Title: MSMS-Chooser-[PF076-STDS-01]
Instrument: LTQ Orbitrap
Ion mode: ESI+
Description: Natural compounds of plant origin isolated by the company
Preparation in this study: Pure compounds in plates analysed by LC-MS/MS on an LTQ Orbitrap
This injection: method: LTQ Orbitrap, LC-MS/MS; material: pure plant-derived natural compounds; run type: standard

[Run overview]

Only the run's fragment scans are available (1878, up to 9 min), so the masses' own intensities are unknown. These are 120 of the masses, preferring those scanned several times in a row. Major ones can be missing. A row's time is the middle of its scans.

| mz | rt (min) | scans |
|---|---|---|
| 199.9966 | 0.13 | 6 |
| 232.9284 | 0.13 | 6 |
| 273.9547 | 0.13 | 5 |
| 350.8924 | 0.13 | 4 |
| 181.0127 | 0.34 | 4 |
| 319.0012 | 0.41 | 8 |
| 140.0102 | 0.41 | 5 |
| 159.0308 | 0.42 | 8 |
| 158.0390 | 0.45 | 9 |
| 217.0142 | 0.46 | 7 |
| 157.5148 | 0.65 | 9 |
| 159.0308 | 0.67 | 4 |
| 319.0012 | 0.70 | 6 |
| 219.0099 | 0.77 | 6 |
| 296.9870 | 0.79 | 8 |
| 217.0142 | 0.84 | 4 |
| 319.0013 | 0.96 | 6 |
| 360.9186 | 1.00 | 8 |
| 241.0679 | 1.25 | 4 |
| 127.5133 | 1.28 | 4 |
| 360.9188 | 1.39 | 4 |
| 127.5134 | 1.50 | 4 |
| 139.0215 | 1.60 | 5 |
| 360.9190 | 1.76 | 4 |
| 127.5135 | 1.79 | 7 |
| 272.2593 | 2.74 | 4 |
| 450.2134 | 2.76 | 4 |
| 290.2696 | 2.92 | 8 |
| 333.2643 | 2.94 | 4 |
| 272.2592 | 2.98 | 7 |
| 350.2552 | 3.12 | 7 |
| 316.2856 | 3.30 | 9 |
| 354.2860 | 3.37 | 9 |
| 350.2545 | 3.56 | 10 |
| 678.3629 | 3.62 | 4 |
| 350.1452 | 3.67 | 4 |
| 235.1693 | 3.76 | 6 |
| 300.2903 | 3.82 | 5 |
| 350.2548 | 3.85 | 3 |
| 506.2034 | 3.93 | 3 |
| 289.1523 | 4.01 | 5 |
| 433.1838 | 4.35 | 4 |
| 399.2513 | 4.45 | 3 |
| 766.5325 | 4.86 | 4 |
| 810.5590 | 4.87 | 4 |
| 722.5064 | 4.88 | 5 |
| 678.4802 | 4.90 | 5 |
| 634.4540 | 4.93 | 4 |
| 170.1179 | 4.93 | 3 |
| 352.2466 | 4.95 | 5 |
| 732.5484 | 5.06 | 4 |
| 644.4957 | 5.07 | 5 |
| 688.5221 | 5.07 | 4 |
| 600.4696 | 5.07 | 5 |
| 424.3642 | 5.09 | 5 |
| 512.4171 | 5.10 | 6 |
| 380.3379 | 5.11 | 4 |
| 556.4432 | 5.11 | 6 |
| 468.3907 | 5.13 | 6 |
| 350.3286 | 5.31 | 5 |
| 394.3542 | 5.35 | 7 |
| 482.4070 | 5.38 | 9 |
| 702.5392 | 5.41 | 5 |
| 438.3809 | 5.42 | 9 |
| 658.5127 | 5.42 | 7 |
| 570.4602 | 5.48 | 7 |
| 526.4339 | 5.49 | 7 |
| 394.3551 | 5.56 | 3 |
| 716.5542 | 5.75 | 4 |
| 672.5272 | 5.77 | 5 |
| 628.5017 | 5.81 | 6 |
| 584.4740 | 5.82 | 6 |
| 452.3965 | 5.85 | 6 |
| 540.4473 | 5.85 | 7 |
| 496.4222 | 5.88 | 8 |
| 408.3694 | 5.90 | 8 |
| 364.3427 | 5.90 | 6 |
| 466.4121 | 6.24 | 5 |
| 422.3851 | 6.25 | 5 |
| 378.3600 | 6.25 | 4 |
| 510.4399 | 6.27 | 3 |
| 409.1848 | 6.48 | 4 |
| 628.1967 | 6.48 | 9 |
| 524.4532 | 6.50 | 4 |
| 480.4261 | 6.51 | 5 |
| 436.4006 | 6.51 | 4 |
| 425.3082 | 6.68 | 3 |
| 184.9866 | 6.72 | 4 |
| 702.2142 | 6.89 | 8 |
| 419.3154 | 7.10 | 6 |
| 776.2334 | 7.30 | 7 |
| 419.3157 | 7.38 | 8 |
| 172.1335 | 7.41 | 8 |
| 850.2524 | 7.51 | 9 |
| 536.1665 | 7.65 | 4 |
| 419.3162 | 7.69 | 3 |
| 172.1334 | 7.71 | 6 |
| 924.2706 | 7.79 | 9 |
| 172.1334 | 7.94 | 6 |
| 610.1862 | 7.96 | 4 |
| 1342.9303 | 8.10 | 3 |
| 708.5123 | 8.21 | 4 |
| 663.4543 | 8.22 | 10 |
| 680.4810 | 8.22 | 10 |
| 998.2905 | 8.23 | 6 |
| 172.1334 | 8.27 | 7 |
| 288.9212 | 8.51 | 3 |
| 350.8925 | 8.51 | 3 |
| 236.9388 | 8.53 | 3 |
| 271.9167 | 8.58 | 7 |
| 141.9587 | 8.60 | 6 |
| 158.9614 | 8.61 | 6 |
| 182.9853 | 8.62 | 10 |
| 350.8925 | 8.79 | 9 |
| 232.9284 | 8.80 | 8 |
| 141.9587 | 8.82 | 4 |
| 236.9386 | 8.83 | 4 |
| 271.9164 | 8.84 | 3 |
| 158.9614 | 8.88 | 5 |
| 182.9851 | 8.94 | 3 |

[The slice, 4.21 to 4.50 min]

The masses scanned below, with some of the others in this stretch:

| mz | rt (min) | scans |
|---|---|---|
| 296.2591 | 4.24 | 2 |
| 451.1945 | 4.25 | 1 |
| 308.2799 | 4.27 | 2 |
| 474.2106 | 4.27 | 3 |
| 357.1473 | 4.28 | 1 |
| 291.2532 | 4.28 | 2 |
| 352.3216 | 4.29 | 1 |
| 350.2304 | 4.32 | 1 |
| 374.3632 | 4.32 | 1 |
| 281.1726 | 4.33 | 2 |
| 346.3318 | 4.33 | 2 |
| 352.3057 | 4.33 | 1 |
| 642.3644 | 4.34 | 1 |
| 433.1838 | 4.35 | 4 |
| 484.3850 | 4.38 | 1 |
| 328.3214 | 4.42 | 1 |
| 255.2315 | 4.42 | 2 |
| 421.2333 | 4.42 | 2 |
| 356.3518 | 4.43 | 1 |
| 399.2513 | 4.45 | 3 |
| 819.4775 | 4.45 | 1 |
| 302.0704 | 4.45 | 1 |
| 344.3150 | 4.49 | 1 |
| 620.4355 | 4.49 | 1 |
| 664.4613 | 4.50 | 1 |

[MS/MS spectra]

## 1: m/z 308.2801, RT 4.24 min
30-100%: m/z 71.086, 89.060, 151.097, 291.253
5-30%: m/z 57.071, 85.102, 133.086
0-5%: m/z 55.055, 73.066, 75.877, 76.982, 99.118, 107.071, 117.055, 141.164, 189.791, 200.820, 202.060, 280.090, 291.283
Likely formula C16H34O4 ([M+NH4]+, ion C16H38NO4+). Estimated probability 0.96. Class: Organooxygen compounds.
Possible structures for C16H34O4 [M+NH4]+ (probability): 2-[2-(2-decoxyethoxy)ethoxy]ethanol, CCCCCCCCCCOCCOCCOCCO, p=0.49; 2-[2-[2-(8-methylnonoxy)ethoxy]ethoxy]ethanol, CC(C)CCCCCCCOCCOCCOCCO, p=0.14; 2-[2-[2-(3-methylnonoxy)ethoxy]ethoxy]ethanol, CCCCCCC(C)CCOCCOCCOCCO, p=0.06; 2-[2-[2-(7-methylnonoxy)ethoxy]ethoxy]ethanol, CCC(C)CCCCCCOCCOCCOCCO, p=0.04; other, p=0.27
Assigned peaks: 57.071: C4H9+; 71.086: C5H11+; 85.102: C6H13+; 151.097: C6H15O4+; 291.253: C16H35O4+ (NH3 lost)

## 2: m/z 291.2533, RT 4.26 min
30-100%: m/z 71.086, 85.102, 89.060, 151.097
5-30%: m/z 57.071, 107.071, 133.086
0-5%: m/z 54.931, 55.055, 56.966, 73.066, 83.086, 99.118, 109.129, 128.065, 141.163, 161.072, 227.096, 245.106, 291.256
Elutes with scan 1, and together they fit one molecule, C16H34O4, as [M+NH4]+ there and [M+H]+ here. Likely 2-[2-(2-decoxyethoxy)ethoxy]ethanol, CCCCCCCCCCOCCOCCOCCO or a close isomer (C16H34O4, [M+H]+). Estimated probability 0.72. Class: Organooxygen compounds.
Assigned peaks: 57.071: C4H9+; 71.086: C5H11+; 85.102: C6H13+; 107.071: C4H11O3+; 151.097: C6H15O4+; 291.256: C16H35O4+ precursor

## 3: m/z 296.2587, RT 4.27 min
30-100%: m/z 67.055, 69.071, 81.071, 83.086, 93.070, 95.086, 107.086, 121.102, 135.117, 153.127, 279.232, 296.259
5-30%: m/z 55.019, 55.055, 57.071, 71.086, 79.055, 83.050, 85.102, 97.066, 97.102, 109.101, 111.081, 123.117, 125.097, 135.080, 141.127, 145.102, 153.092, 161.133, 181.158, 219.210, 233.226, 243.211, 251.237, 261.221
Composition C18H34NO2+; not identified further. Estimated probability 1.00.
Assigned peaks: 55.019: C3H3O+; 55.055: C4H7+; 57.071: C4H9+; 67.055: C5H7+; 69.071: C5H9+; 71.086: C5H11+; 79.055: C6H7+; 81.071: C6H9+; 83.050: C5H7O+; 83.086: C6H11+; 85.102: C6H13+; 93.070: C7H9+; 95.086: C7H11+; 97.066: C6H9O+; 97.102: C7H13+; 107.086: C8H11+; 109.101: C8H13+; 111.081: C7H11O+; 121.102: C9H13+; 123.117: C9H15+; 125.097: C8H13O+; 135.080: C9H11O+; 135.117: C10H15+; 141.127: C9H17O+; 145.102: C11H13+; 153.092: C9H13O2+; 153.127: C10H17O+; 161.133: C12H17+; 181.158: C12H21O+; 219.210: C16H27+ (C2H7NO2 lost); 233.226: C17H29+ (CH5NO2 lost); 243.211: C18H27+ (2 H2O + NH3 lost); 251.237: C17H31O+ (CH3NO lost); 261.221: C18H29O+ (H2O + NH3 lost); 279.232: C18H31O2+ (NH3 lost); 296.259: C18H34NO2+ precursor

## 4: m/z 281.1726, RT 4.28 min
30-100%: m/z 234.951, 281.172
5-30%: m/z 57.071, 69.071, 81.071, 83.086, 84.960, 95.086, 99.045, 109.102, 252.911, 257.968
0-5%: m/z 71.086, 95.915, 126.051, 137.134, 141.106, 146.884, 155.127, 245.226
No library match. No confident formula. By mass alone: 137.134 C10H17+, 109.102 C8H13+, 95.086 C7H11+, 83.086 C6H11+, 81.071 C6H9+, 71.086 C5H11+, 69.071 C5H9+, 57.071 C4H9+.

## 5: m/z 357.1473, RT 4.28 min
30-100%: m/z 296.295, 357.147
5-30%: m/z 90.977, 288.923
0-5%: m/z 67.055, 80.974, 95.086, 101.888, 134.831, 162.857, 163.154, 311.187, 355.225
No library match. No confident formula. By mass alone: 95.086 C7H11+, 67.055 C5H7+.

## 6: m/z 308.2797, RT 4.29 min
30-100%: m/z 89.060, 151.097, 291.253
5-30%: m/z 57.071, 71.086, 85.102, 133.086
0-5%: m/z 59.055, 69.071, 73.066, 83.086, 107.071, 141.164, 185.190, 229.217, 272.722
Comes out with scan 2, and together they fit one molecule, C16H34O4, as [M+H]+ there and [M+NH4]+ here. So this ion is probably C16H38NO4+.
Possible structures for C16H34O4 [M+NH4]+ (probability): 2-[2-(2-decoxyethoxy)ethoxy]ethanol, CCCCCCCCCCOCCOCCOCCO, p=0.49; 2-[2-[2-(8-methylnonoxy)ethoxy]ethoxy]ethanol, CC(C)CCCCCCCOCCOCCOCCO, p=0.14; 2-[2-[2-(3-methylnonoxy)ethoxy]ethoxy]ethanol, CCCCCCC(C)CCOCCOCCOCCO, p=0.06; 2-[2-[2-(7-methylnonoxy)ethoxy]ethoxy]ethanol, CCC(C)CCCCCCOCCOCCOCCO, p=0.04; other, p=0.27
Assigned peaks: 57.071: C4H9+; 71.086: C5H11+; 85.102: C6H13+; 107.071: C4H11O3+; 151.097: C6H15O4+; 291.253: C16H35O4+ (NH3 lost)

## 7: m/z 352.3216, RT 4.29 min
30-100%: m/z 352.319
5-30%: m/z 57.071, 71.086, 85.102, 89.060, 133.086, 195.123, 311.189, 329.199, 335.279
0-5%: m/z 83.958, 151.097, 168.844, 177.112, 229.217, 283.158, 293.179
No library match. No confident formula. By mass alone: 89.060 C4H9O2+, 85.102 C6H13+, 71.086 C5H11+, 57.071 C4H9+. Possible markers: 89.060 (polyethylene glycol unit).

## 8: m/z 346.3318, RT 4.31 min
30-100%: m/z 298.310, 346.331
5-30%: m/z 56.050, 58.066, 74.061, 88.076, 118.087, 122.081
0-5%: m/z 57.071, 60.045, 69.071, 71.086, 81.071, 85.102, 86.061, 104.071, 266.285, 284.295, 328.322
[M+H]+ of C20H43NO3; a weak lead is N,N-bis(2-hydroxyethyl)hexadecan-1-amine oxide, CCCCCCCCCCCCCCCC[N+]([O-])(CCO)CCO or something close to it. Estimated probability 0.61. Class: Organonitrogen compounds.
Assigned peaks: 56.050: C3H6N+; 57.071: C4H9+; 58.066: C3H8N+; 60.045: C2H6NO+; 71.086: C5H11+; 74.061: C3H8NO+; 85.102: C6H13+; 86.061: C4H8NO+; 88.076: C4H10NO+; 118.087: C5H12NO2+; 122.081: C4H12NO3+; 298.310: C19H40NO+ (CH4O2 lost); 328.322: C20H42NO2+ (H2O lost); 346.331: C20H44NO3+ precursor

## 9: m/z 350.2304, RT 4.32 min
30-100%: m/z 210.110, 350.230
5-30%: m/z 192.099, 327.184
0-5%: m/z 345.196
Composition C18H33NNaO4+; not identified further. Estimated probability 0.91.
Assigned peaks: 192.099: C9H15NNaO2+; 210.110: C9H17NNaO3+; 350.230: C18H33NNaO4+ precursor

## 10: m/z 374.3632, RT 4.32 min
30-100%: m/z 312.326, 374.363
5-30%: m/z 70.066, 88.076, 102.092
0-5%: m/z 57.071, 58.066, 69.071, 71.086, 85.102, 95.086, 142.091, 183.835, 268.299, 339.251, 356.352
[M+H]+ of C22H47NO3; a weak lead is 2-[hexadecyl-[2-(2-hydroxyethoxy)ethyl]amino]ethanol, CCCCCCCCCCCCCCCCN(CCO)CCOCCO or something close to it. Estimated probability 0.61.
Assigned peaks: 57.071: C4H9+; 70.066: C4H8N+; 71.086: C5H11+; 85.102: C6H13+; 88.076: C4H10NO+; 102.092: C5H12NO+; 312.326: C20H42NO+ (C2H6O2 lost); 356.352: C22H46NO2+ (H2O lost); 374.363: C22H48NO3+ precursor

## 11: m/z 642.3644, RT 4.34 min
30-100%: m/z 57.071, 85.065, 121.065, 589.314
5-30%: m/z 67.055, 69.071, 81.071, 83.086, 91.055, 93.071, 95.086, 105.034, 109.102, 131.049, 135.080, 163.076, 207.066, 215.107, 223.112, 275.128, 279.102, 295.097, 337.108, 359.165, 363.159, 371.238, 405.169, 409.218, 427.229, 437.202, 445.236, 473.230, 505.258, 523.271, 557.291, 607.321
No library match. No confident formula. By mass alone: 109.102 C8H13+, 95.086 C7H11+, 93.071 C7H9+, 91.055 C7H7+, 83.086 C6H11+, 81.071 C6H9+, 69.071 C5H9+, 67.055 C5H7+, 57.071 C4H9+.

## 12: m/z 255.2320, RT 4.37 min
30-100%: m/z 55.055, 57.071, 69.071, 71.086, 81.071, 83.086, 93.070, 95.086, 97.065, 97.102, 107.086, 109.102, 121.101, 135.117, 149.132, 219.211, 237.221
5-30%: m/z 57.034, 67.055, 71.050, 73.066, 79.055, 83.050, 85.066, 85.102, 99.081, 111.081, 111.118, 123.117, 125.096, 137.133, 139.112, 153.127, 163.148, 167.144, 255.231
Composition C16H31O2+; not identified further. Estimated probability 1.00. Class: Fatty Acyls.
Assigned peaks: 55.055: C4H7+; 57.034: C3H5O+; 57.071: C4H9+; 67.055: C5H7+; 69.071: C5H9+; 71.050: C4H7O+; 71.086: C5H11+; 73.066: C4H9O+; 79.055: C6H7+; 81.071: C6H9+; 83.050: C5H7O+; 83.086: C6H11+; 85.066: C5H9O+; 85.102: C6H13+; 93.070: C7H9+; 95.086: C7H11+; 97.065: C6H9O+; 97.102: C7H13+; 99.081: C6H11O+; 107.086: C8H11+; 109.102: C8H13+; 111.081: C7H11O+; 111.118: C8H15+; 121.101: C9H13+; 123.117: C9H15+; 125.096: C8H13O+; 135.117: C10H15+; 137.133: C10H17+; 139.112: C9H15O+; 153.127: C10H17O+; 167.144: C11H19O+ (C5H12O lost); 219.211: C16H27+ (2 H2O lost); 237.221: C16H29O+ (H2O lost); 255.231: C16H31O2+ precursor

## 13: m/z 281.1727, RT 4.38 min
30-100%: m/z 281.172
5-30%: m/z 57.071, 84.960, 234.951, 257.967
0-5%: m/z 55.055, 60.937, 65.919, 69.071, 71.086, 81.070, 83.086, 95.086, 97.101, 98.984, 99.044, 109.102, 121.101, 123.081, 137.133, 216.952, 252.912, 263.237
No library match. No confident formula. By mass alone: 109.102 C8H13+, 97.101 C7H13+, 95.086 C7H11+, 83.086 C6H11+, 81.070 C6H9+, 71.086 C5H11+, 69.071 C5H9+, 57.071 C4H9+, 55.055 C4H7+.

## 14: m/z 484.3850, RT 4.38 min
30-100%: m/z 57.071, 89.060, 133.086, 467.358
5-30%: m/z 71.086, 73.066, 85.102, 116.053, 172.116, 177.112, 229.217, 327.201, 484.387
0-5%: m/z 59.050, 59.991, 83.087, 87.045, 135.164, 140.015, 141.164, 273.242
[M+NH4]+ of C24H50O8; a weak lead is CCCCCCCCCCOCCOCCOCCOCCOCCOCCOCCO or something close to it. Estimated probability 0.66. Class: Organooxygen compounds.
Assigned peaks: 57.071: C4H9+; 59.050: C3H7O+; 71.086: C5H11+; 73.066: C4H9O+; 83.087: C6H11+; 85.102: C6H13+; 87.045: C4H7O2+; 89.060: C4H9O2+; 133.086: C6H13O3+; 177.112: C8H17O4+; 229.217: C14H29O2+; 327.201: C14H31O8+; 467.358: C24H51O8+ (NH3 lost); 484.387: C24H54NO8+ precursor

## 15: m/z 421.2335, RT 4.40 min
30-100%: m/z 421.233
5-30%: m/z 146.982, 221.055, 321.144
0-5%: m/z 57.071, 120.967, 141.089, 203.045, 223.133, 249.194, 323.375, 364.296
Composition C18H39NaO7P+; not identified further. Estimated probability 1.00. Class: Organic phosphoric acids and derivatives.
Assigned peaks: 141.089: C6H14NaO2+; 146.982: C2H5NaO4P+; 203.045: C6H13NaO4P+; 221.055: C6H15NaO5P+; 321.144: C12H27NaO6P+; 421.233: C18H39NaO7P+ precursor

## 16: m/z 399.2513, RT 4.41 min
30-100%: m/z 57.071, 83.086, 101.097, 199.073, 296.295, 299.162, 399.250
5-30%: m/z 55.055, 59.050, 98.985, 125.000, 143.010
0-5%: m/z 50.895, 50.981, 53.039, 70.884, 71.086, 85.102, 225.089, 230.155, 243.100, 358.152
C18H39O7P, seen as [M+H]+. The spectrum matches Tri(butoxyethyl)phosphate, CCCCOCCOP(=O)(OCCOCCCC)OCCOCCCC (MSI level 2). Class: Organic phosphoric acids and derivatives.
Assigned peaks: 53.039: C4H5+; 55.055: C4H7+; 57.071: C4H9+; 59.050: C3H7O+; 83.086: C6H11+; 98.985: H4O4P+; 101.097: C6H13O+; 125.000: C2H6O4P+; 143.010: C2H8O5P+; 199.073: C6H16O5P+; 225.089: C8H18O5P+; 243.100: C8H20O6P+; 299.162: C12H28O6P+; 399.250: C18H40O7P+ precursor

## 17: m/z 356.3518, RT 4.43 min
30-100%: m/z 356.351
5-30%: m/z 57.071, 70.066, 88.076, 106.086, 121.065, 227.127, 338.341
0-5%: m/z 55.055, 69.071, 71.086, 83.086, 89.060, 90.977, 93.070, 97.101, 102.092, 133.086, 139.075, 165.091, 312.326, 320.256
Composition C22H46NO2+; not identified further. Estimated probability 1.00.
Assigned peaks: 55.055: C4H7+; 57.071: C4H9+; 69.071: C5H9+; 70.066: C4H8N+; 71.086: C5H11+; 83.086: C6H11+; 88.076: C4H10NO+; 93.070: C7H9+; 97.101: C7H13+; 102.092: C5H12NO+; 106.086: C4H12NO2+; 312.326: C20H42NO+ (C2H4O lost); 338.341: C22H44NO+ (H2O lost); 356.351: C22H46NO2+ precursor

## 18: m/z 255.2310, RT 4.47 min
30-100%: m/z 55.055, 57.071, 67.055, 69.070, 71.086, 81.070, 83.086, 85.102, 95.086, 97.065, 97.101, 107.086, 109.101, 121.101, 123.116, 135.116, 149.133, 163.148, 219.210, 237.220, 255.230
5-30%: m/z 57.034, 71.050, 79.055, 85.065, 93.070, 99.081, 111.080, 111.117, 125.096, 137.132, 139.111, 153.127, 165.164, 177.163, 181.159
Composition C16H31O2+; not identified further. Estimated probability 1.00.
Assigned peaks: 55.055: C4H7+; 57.034: C3H5O+; 57.071: C4H9+; 67.055: C5H7+; 69.070: C5H9+; 71.050: C4H7O+; 71.086: C5H11+; 79.055: C6H7+; 81.070: C6H9+; 83.086: C6H11+; 85.065: C5H9O+; 85.102: C6H13+; 93.070: C7H9+; 95.086: C7H11+; 97.065: C6H9O+; 97.101: C7H13+; 99.081: C6H11O+; 107.086: C8H11+; 109.101: C8H13+; 111.080: C7H11O+; 111.117: C8H15+; 121.101: C9H13+; 123.116: C9H15+; 125.096: C8H13O+; 135.116: C10H15+; 137.132: C10H17+; 139.111: C9H15O+; 153.127: C10H17O+; 165.164: C12H21+ (C4H10O2 lost); 181.159: C12H21O+ (C4H10O lost); 219.210: C16H27+ (2 H2O lost); 255.230: C16H31O2+ precursor

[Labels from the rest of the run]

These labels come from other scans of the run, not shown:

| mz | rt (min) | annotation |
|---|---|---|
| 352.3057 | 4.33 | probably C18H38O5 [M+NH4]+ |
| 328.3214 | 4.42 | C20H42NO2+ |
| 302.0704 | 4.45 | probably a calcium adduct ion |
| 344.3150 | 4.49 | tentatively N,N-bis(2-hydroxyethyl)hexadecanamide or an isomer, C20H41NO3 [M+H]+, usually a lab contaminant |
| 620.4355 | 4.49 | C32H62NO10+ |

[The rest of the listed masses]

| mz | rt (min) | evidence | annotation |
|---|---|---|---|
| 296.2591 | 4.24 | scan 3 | C18H34NO2+ |
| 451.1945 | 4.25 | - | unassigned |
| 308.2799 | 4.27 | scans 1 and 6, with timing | probably [M+NH4]+ of the molecule that gives 291.2532 (likely 2-[2-(2-decoxyethoxy)ethoxy]ethanol or an isomer), usually a lab contaminant |
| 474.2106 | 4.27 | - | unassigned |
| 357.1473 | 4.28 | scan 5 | unassigned |
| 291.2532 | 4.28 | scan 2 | likely 2-[2-(2-decoxyethoxy)ethoxy]ethanol or an isomer, C16H34O4 [M+H]+, usually a lab contaminant |
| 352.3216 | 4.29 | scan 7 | unassigned |
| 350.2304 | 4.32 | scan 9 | C18H33NNaO4+ |
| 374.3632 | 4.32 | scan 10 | tentatively 2-[hexadecyl-[2-(2-hydroxyethoxy)ethyl]amino]ethanol or an isomer, C22H47NO3 [M+H]+, usually a lab contaminant |
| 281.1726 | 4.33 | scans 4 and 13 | unassigned |
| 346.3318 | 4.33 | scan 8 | tentatively N,N-bis(2-hydroxyethyl)hexadecan-1-amine oxide or an isomer, C20H43NO3 [M+H]+, usually a lab contaminant |
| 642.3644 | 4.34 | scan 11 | unassigned |
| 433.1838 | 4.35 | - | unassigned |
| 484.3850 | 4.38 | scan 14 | tentatively CCCCCCCCCCOCCOCCOCCOCCOCCOCCOCCO or an isomer, C24H50O8 [M+NH4]+, usually a lab contaminant |
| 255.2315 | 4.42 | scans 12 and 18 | C16H31O2+ |
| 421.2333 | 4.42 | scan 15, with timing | probably [M+Na]+ of the molecule that gives 399.2513 (putatively Tri(butoxyethyl)phosphate), usually a lab contaminant |
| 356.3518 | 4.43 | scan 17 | C22H46NO2+ |
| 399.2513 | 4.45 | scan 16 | putatively Tri(butoxyethyl)phosphate, C18H39O7P [M+H]+, usually a lab contaminant |
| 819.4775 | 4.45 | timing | probably [2M+Na]+ of the molecule that gives 399.2513 (putatively Tri(butoxyethyl)phosphate), usually a lab contaminant |
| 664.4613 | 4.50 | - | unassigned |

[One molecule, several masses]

- At 4.28 min, 2 masses probably come from one molecule, likely 2-[2-(2-decoxyethoxy)ethoxy]ethanol or an isomer (C16H34O4), usually a lab contaminant: 291.2532 [M+H]+ and 308.2799 [M+NH4]+.
- At 4.45 min, 3 masses probably come from one molecule, putatively Tri(butoxyethyl)phosphate (C18H39O7P), usually a lab contaminant: 399.2513 [M+H]+, 421.2333 [M+Na]+ and 819.4775 [2M+Na]+.